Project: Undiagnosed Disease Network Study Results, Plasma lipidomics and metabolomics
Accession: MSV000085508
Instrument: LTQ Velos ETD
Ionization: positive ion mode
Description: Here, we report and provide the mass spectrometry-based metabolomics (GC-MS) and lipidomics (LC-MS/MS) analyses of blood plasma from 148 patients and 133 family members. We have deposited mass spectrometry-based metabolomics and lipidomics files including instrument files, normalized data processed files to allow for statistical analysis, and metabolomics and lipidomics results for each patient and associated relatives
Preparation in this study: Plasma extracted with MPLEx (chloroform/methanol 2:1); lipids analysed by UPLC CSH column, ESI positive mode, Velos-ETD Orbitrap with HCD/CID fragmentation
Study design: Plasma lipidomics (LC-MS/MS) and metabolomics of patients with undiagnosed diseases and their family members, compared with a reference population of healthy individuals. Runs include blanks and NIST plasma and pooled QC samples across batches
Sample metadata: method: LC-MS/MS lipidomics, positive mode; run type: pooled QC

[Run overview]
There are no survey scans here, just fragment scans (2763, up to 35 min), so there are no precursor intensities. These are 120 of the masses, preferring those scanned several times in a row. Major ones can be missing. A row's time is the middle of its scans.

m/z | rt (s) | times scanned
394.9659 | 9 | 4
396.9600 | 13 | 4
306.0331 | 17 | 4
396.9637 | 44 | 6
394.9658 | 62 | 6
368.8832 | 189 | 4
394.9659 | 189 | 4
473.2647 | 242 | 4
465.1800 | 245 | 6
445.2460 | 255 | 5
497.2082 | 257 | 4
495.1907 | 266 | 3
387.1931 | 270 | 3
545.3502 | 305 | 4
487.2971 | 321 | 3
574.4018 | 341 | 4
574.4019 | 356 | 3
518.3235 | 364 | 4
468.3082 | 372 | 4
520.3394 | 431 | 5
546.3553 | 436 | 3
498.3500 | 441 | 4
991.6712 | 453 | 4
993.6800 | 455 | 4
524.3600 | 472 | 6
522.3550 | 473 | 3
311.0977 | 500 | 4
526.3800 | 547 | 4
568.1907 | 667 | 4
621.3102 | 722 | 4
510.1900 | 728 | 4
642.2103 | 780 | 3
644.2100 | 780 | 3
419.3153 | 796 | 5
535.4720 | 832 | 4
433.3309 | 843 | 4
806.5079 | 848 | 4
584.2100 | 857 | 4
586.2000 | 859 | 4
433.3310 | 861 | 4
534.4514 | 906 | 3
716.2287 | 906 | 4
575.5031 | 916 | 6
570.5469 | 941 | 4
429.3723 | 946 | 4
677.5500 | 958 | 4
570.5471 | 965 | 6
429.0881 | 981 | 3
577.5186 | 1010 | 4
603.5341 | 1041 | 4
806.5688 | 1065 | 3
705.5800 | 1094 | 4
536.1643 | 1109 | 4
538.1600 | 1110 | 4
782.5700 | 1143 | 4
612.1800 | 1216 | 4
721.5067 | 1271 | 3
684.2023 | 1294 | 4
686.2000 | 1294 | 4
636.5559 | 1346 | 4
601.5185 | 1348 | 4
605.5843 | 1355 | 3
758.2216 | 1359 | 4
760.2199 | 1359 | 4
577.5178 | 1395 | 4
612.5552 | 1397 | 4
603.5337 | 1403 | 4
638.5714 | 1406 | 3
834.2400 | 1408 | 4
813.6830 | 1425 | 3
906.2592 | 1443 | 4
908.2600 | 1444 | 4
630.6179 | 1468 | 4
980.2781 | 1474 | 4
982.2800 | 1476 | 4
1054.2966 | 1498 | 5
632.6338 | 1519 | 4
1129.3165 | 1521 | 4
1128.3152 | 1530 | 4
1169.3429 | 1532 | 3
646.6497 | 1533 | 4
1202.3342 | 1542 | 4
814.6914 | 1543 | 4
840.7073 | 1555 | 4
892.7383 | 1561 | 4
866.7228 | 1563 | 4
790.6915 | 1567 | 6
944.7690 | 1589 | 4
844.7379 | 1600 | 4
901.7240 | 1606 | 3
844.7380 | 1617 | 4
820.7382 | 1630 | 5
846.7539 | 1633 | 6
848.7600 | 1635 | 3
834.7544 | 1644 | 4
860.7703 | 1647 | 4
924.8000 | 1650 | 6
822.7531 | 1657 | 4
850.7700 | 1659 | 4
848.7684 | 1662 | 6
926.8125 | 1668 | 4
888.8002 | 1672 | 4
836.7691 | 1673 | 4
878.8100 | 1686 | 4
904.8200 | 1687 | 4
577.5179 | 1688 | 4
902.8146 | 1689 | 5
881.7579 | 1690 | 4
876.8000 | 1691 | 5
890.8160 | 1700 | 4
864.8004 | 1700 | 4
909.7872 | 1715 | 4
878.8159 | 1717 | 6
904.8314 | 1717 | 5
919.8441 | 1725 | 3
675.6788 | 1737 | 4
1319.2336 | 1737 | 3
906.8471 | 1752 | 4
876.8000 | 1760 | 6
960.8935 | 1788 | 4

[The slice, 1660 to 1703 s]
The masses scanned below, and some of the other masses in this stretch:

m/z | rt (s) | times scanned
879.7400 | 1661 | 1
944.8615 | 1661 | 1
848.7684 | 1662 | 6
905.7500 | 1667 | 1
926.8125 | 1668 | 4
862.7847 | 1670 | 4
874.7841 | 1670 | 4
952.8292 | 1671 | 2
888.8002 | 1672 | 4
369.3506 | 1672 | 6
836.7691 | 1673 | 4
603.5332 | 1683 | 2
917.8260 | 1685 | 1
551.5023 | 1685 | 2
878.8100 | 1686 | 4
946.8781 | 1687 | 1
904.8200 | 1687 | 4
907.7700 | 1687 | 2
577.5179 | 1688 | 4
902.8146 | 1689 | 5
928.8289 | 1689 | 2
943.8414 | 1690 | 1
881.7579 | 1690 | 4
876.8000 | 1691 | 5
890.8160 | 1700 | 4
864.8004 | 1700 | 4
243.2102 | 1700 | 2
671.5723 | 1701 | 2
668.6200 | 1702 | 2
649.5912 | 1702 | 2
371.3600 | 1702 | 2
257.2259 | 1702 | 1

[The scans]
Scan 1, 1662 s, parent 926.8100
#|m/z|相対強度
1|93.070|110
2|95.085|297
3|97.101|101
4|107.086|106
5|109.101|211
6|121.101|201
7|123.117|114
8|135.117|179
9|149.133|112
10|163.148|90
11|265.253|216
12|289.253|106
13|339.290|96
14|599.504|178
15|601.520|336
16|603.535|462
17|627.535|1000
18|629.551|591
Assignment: Tentative composition C59H106NO6+.

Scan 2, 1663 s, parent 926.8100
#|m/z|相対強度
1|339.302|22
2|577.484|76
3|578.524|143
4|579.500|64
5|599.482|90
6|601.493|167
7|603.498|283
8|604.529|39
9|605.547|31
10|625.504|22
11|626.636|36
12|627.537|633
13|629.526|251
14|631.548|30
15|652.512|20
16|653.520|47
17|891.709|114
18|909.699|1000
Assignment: Tentative composition C59H106NO6+. What was isolated is the M+2 isotope of that ion.

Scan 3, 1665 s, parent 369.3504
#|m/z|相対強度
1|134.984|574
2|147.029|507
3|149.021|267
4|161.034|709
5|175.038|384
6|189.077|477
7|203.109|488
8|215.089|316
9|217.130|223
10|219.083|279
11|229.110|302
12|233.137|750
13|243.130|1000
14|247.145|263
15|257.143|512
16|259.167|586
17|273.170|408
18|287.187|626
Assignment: Composition C27H45+; not identified further. A better scan would help confirm this. Much of the strong signal is not assigned to this ion.

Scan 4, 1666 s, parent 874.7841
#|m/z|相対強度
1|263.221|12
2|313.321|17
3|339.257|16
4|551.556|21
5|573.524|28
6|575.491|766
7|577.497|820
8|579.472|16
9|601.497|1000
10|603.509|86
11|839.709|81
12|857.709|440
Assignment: Tentative composition C55H104NO6+. Much of the strong signal is not assigned to this ion.

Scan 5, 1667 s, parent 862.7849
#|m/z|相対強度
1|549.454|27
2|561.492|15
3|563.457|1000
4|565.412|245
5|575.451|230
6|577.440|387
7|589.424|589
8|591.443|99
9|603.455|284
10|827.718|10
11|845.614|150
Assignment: Composition C54H104NO6+; not identified further. A better scan would help confirm this. Much of the strong signal is not assigned to this ion.

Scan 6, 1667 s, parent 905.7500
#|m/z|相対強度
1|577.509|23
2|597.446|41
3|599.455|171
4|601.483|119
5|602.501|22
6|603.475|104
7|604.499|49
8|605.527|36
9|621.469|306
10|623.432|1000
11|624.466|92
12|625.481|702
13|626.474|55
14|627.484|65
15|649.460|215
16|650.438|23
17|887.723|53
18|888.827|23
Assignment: Tentative composition C57H100NaO6+. What was isolated is the M+2 isotope of that ion.

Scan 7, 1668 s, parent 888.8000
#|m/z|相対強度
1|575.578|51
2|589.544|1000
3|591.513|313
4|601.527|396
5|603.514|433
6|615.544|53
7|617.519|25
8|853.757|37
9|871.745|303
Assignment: Composition C56H106NO6+; not identified further. Likely class: Glycerolipids. A better scan would help confirm this.
Peaks:
  589.544: C38H71NO3+•
  575.578: C39H75O2+

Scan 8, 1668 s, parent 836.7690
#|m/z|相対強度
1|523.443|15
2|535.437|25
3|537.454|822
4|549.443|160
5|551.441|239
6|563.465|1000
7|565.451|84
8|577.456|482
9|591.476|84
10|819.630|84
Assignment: Composition C52H102NO6+; not identified further. A better scan would help confirm this. Much of the strong signal is not assigned to this ion.

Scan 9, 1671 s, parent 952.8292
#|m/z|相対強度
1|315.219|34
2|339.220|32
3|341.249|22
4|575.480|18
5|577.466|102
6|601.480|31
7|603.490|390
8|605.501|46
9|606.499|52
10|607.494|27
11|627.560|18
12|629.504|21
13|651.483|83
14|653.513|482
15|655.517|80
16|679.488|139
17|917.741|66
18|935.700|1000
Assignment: Tentative composition C61H110NO6+. Much of the strong signal is not assigned to this ion.

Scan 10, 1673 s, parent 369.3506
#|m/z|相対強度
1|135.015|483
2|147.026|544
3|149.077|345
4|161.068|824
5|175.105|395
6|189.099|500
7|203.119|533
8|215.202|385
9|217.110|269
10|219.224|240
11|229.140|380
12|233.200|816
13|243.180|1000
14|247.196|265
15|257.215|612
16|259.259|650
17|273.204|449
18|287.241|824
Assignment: Composition C27H45+; not identified further. A better scan would help confirm this. Much of the strong signal is not assigned to this ion.

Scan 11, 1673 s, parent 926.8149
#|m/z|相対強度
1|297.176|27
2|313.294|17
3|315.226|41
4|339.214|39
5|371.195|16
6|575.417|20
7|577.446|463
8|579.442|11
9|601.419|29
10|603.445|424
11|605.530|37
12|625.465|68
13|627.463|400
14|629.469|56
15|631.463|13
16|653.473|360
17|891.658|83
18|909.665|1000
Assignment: Tentative composition C59H108NO6+. Much of the strong signal is not assigned to this ion.

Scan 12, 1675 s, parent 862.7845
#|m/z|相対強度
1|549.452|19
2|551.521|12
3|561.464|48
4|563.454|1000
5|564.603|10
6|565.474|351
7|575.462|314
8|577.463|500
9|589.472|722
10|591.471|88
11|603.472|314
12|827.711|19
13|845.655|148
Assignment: Composition C54H104NO6+; not identified further. A better scan would help confirm this. Much of the strong signal is not assigned to this ion.

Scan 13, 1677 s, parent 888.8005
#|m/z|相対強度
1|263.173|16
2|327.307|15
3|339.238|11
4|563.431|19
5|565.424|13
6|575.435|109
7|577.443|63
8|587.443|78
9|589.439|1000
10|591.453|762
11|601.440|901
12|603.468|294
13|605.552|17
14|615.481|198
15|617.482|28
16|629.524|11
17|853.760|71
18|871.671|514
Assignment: Tentative composition C56H106NO6+. Much of the strong signal is not assigned to this ion.

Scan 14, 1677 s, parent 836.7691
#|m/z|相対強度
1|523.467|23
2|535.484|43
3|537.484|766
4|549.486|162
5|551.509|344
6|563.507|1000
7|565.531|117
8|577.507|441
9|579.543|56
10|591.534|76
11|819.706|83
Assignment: Composition C52H102NO6+; not identified further.

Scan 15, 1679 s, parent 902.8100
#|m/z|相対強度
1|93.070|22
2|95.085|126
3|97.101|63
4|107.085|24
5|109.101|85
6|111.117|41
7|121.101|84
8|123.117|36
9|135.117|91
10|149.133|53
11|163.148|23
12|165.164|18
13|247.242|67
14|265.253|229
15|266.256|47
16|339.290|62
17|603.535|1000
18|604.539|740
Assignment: Tentative composition C57H106NO6+.

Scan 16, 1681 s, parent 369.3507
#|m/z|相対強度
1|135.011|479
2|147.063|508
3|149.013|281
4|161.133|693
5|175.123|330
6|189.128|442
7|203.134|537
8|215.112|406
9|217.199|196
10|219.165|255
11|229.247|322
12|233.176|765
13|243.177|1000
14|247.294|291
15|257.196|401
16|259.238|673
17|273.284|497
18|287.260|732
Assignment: Composition C27H45+; not identified further. A better scan would help confirm this. Much of the strong signal is not assigned to this ion.

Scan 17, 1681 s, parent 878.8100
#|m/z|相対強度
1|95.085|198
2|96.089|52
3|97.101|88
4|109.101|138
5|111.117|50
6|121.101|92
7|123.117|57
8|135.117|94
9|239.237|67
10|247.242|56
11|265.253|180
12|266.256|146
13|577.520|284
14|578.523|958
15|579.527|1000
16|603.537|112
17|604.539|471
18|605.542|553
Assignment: Tentative composition C55H106NO6+. What was isolated is the M+2 isotope of that ion.

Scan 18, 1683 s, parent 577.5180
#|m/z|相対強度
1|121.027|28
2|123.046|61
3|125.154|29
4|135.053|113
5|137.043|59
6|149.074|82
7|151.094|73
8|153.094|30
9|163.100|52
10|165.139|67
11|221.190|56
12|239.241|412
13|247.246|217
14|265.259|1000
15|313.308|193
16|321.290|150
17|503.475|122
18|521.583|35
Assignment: Tentative composition C37H69O4+. A better scan would help confirm this. Much of the strong signal is not assigned to this ion.

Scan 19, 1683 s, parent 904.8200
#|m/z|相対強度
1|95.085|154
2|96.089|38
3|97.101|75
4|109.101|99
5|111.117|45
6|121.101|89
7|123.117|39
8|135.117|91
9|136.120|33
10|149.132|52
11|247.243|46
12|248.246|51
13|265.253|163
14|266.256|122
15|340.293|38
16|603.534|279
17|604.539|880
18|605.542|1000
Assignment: Tentative composition C57H108NO6+. What was isolated is the M+2 isotope of that ion.

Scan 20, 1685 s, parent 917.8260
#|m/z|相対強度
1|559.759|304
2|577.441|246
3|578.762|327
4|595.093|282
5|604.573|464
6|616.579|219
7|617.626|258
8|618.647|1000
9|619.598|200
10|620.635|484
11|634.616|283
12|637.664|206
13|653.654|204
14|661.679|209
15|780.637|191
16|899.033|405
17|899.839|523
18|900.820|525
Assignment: Tentative composition C57H109N2O6+. A better scan would help confirm this.

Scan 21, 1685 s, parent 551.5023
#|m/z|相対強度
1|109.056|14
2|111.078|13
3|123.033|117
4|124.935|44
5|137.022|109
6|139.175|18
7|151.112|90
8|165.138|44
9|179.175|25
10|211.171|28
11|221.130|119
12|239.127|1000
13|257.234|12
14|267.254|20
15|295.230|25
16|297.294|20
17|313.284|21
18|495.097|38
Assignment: Composition C35H67O4+; not identified further. A better scan would help confirm this.

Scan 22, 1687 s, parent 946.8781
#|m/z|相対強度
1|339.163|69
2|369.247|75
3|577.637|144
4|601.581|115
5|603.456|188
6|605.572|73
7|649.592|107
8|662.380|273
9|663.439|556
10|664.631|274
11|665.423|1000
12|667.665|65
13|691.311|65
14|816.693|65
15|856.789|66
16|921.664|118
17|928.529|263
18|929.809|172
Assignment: Tentative composition C60H116NO6+. Much of the strong signal is not assigned to this ion.

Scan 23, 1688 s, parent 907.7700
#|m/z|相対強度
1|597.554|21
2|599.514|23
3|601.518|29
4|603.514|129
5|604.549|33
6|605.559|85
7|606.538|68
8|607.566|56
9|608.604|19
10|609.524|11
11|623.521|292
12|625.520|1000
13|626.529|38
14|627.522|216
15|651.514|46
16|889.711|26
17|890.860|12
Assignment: C57H104NaO6+; most likely C57H104O6 as [M+Na]+. No structure assigned. A better scan would help confirm this.
Peaks:
  625.520: C41H69O4+
  623.521: C36H72NaO6+
  603.514: C40H68NaO2+

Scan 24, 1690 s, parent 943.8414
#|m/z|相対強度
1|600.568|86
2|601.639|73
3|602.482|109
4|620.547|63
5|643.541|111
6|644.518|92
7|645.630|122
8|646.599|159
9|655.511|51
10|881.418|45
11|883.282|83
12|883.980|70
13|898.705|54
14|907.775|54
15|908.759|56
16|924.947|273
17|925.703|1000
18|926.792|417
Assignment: Tentative composition C59H111N2O6+. This ion alone may not settle the call. Much of the strong signal is not assigned to this ion.

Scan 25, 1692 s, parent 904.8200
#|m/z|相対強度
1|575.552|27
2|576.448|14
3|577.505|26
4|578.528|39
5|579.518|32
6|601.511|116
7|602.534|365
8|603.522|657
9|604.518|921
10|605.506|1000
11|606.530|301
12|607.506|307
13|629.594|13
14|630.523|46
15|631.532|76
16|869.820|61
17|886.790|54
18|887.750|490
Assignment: Tentative composition C57H108NO6+. What was isolated is the M+2 isotope of that ion.

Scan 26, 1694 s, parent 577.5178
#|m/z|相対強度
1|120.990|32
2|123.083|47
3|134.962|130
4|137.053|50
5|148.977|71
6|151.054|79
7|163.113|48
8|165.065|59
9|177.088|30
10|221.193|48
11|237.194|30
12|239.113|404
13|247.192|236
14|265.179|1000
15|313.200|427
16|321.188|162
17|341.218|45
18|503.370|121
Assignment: Composition C37H69O4+; not identified further. A better scan would help confirm this.

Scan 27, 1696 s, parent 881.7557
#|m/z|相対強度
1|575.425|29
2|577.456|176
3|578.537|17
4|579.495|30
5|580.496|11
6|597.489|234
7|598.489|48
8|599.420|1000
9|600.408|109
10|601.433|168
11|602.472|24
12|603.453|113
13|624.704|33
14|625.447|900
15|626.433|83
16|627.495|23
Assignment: Composition C55H102NaO6+; not identified further. A better scan would help confirm this. Much of the strong signal is not assigned to this ion.

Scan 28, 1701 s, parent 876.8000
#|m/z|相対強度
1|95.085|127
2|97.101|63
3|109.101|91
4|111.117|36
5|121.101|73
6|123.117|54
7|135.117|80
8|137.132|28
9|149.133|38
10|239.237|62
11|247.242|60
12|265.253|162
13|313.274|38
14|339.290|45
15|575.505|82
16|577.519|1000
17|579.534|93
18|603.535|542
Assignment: Lipid: TG 52:2 (C55H102O6, [M+NH4]+).
Peaks:
  603.535: C39H71O4+
  579.534: C37H71O4+
  577.519: C37H69O4+
  575.505: C37H67O4+
  339.290: C21H39O3+
  265.253: C18H33O+
  247.242: C18H31+
  239.237: C16H31O+
  135.117: C10H15+
  123.117: C9H15+
  121.101: C9H13+
  109.101: C8H13+
  97.101: C7H13+
  95.085: C7H11+

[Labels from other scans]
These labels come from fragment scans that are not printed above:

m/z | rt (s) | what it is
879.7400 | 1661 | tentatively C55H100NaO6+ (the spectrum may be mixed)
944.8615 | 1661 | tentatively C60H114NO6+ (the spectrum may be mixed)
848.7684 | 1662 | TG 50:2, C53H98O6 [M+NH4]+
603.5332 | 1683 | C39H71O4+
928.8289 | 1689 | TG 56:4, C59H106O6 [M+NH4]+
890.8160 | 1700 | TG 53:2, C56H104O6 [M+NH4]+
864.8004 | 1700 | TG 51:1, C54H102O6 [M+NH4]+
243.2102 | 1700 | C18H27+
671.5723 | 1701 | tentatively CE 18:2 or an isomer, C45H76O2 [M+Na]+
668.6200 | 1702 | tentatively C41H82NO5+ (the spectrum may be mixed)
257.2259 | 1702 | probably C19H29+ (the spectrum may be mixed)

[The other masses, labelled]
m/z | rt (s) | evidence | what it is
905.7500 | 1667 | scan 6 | perhaps an isotope peak of C57H100NaO6+
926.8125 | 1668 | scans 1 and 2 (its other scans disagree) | perhaps an isotope peak of C59H106NO6+
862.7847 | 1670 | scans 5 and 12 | probably C54H104NO6+ (the spectrum may be mixed)
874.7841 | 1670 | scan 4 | tentatively C55H104NO6+ (the spectrum may be mixed)
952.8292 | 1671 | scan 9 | tentatively C61H110NO6+ (the spectrum may be mixed)
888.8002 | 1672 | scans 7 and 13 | probably C56H106NO6+
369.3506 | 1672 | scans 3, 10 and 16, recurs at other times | probably C27H45+ (the spectrum may be mixed) (perhaps background, or a peak's tail)
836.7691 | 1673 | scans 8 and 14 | probably C52H102NO6+ (the spectrum may be mixed)
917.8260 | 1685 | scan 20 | tentatively C57H109N2O6+
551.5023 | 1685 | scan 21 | probably C35H67O4+
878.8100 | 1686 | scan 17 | perhaps an isotope peak of C55H106NO6+
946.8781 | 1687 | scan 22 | tentatively C60H116NO6+ (the spectrum may be mixed)
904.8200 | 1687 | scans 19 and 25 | perhaps an isotope peak of C57H108NO6+
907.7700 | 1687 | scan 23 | probably C57H104O6 [M+Na]+
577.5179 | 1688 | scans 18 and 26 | tentatively C37H69O4+ (the spectrum may be mixed)
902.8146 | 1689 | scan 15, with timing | probably [M+NH4]+ of the molecule that gives 907.7700 (C57H104O6)
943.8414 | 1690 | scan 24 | tentatively C59H111N2O6+ (the spectrum may be mixed)
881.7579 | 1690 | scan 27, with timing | probably [M+Na]+ of the molecule that gives 876.8000 (TG 52:2)
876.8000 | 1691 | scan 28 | TG 52:2, C55H102O6 [M+NH4]+
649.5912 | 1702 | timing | probably [M+H]+ of the molecule that gives 671.5723 (tentatively CE 18:2 or an isomer)
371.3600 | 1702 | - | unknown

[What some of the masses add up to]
- At 1687 s, 2 masses probably come from one molecule, C57H104O6: 907.7700 [M+Na]+ and 902.8146 [M+NH4]+.
- At 1691 s, 2 masses probably come from one molecule, TG 52:2 (C55H102O6): 876.8000 [M+NH4]+ and 881.7579 [M+Na]+.
- At 1701 s, 2 masses probably come from one molecule, tentatively CE 18:2 or an isomer (C45H76O2): 671.5723 [M+Na]+ and 649.5912 [M+H]+.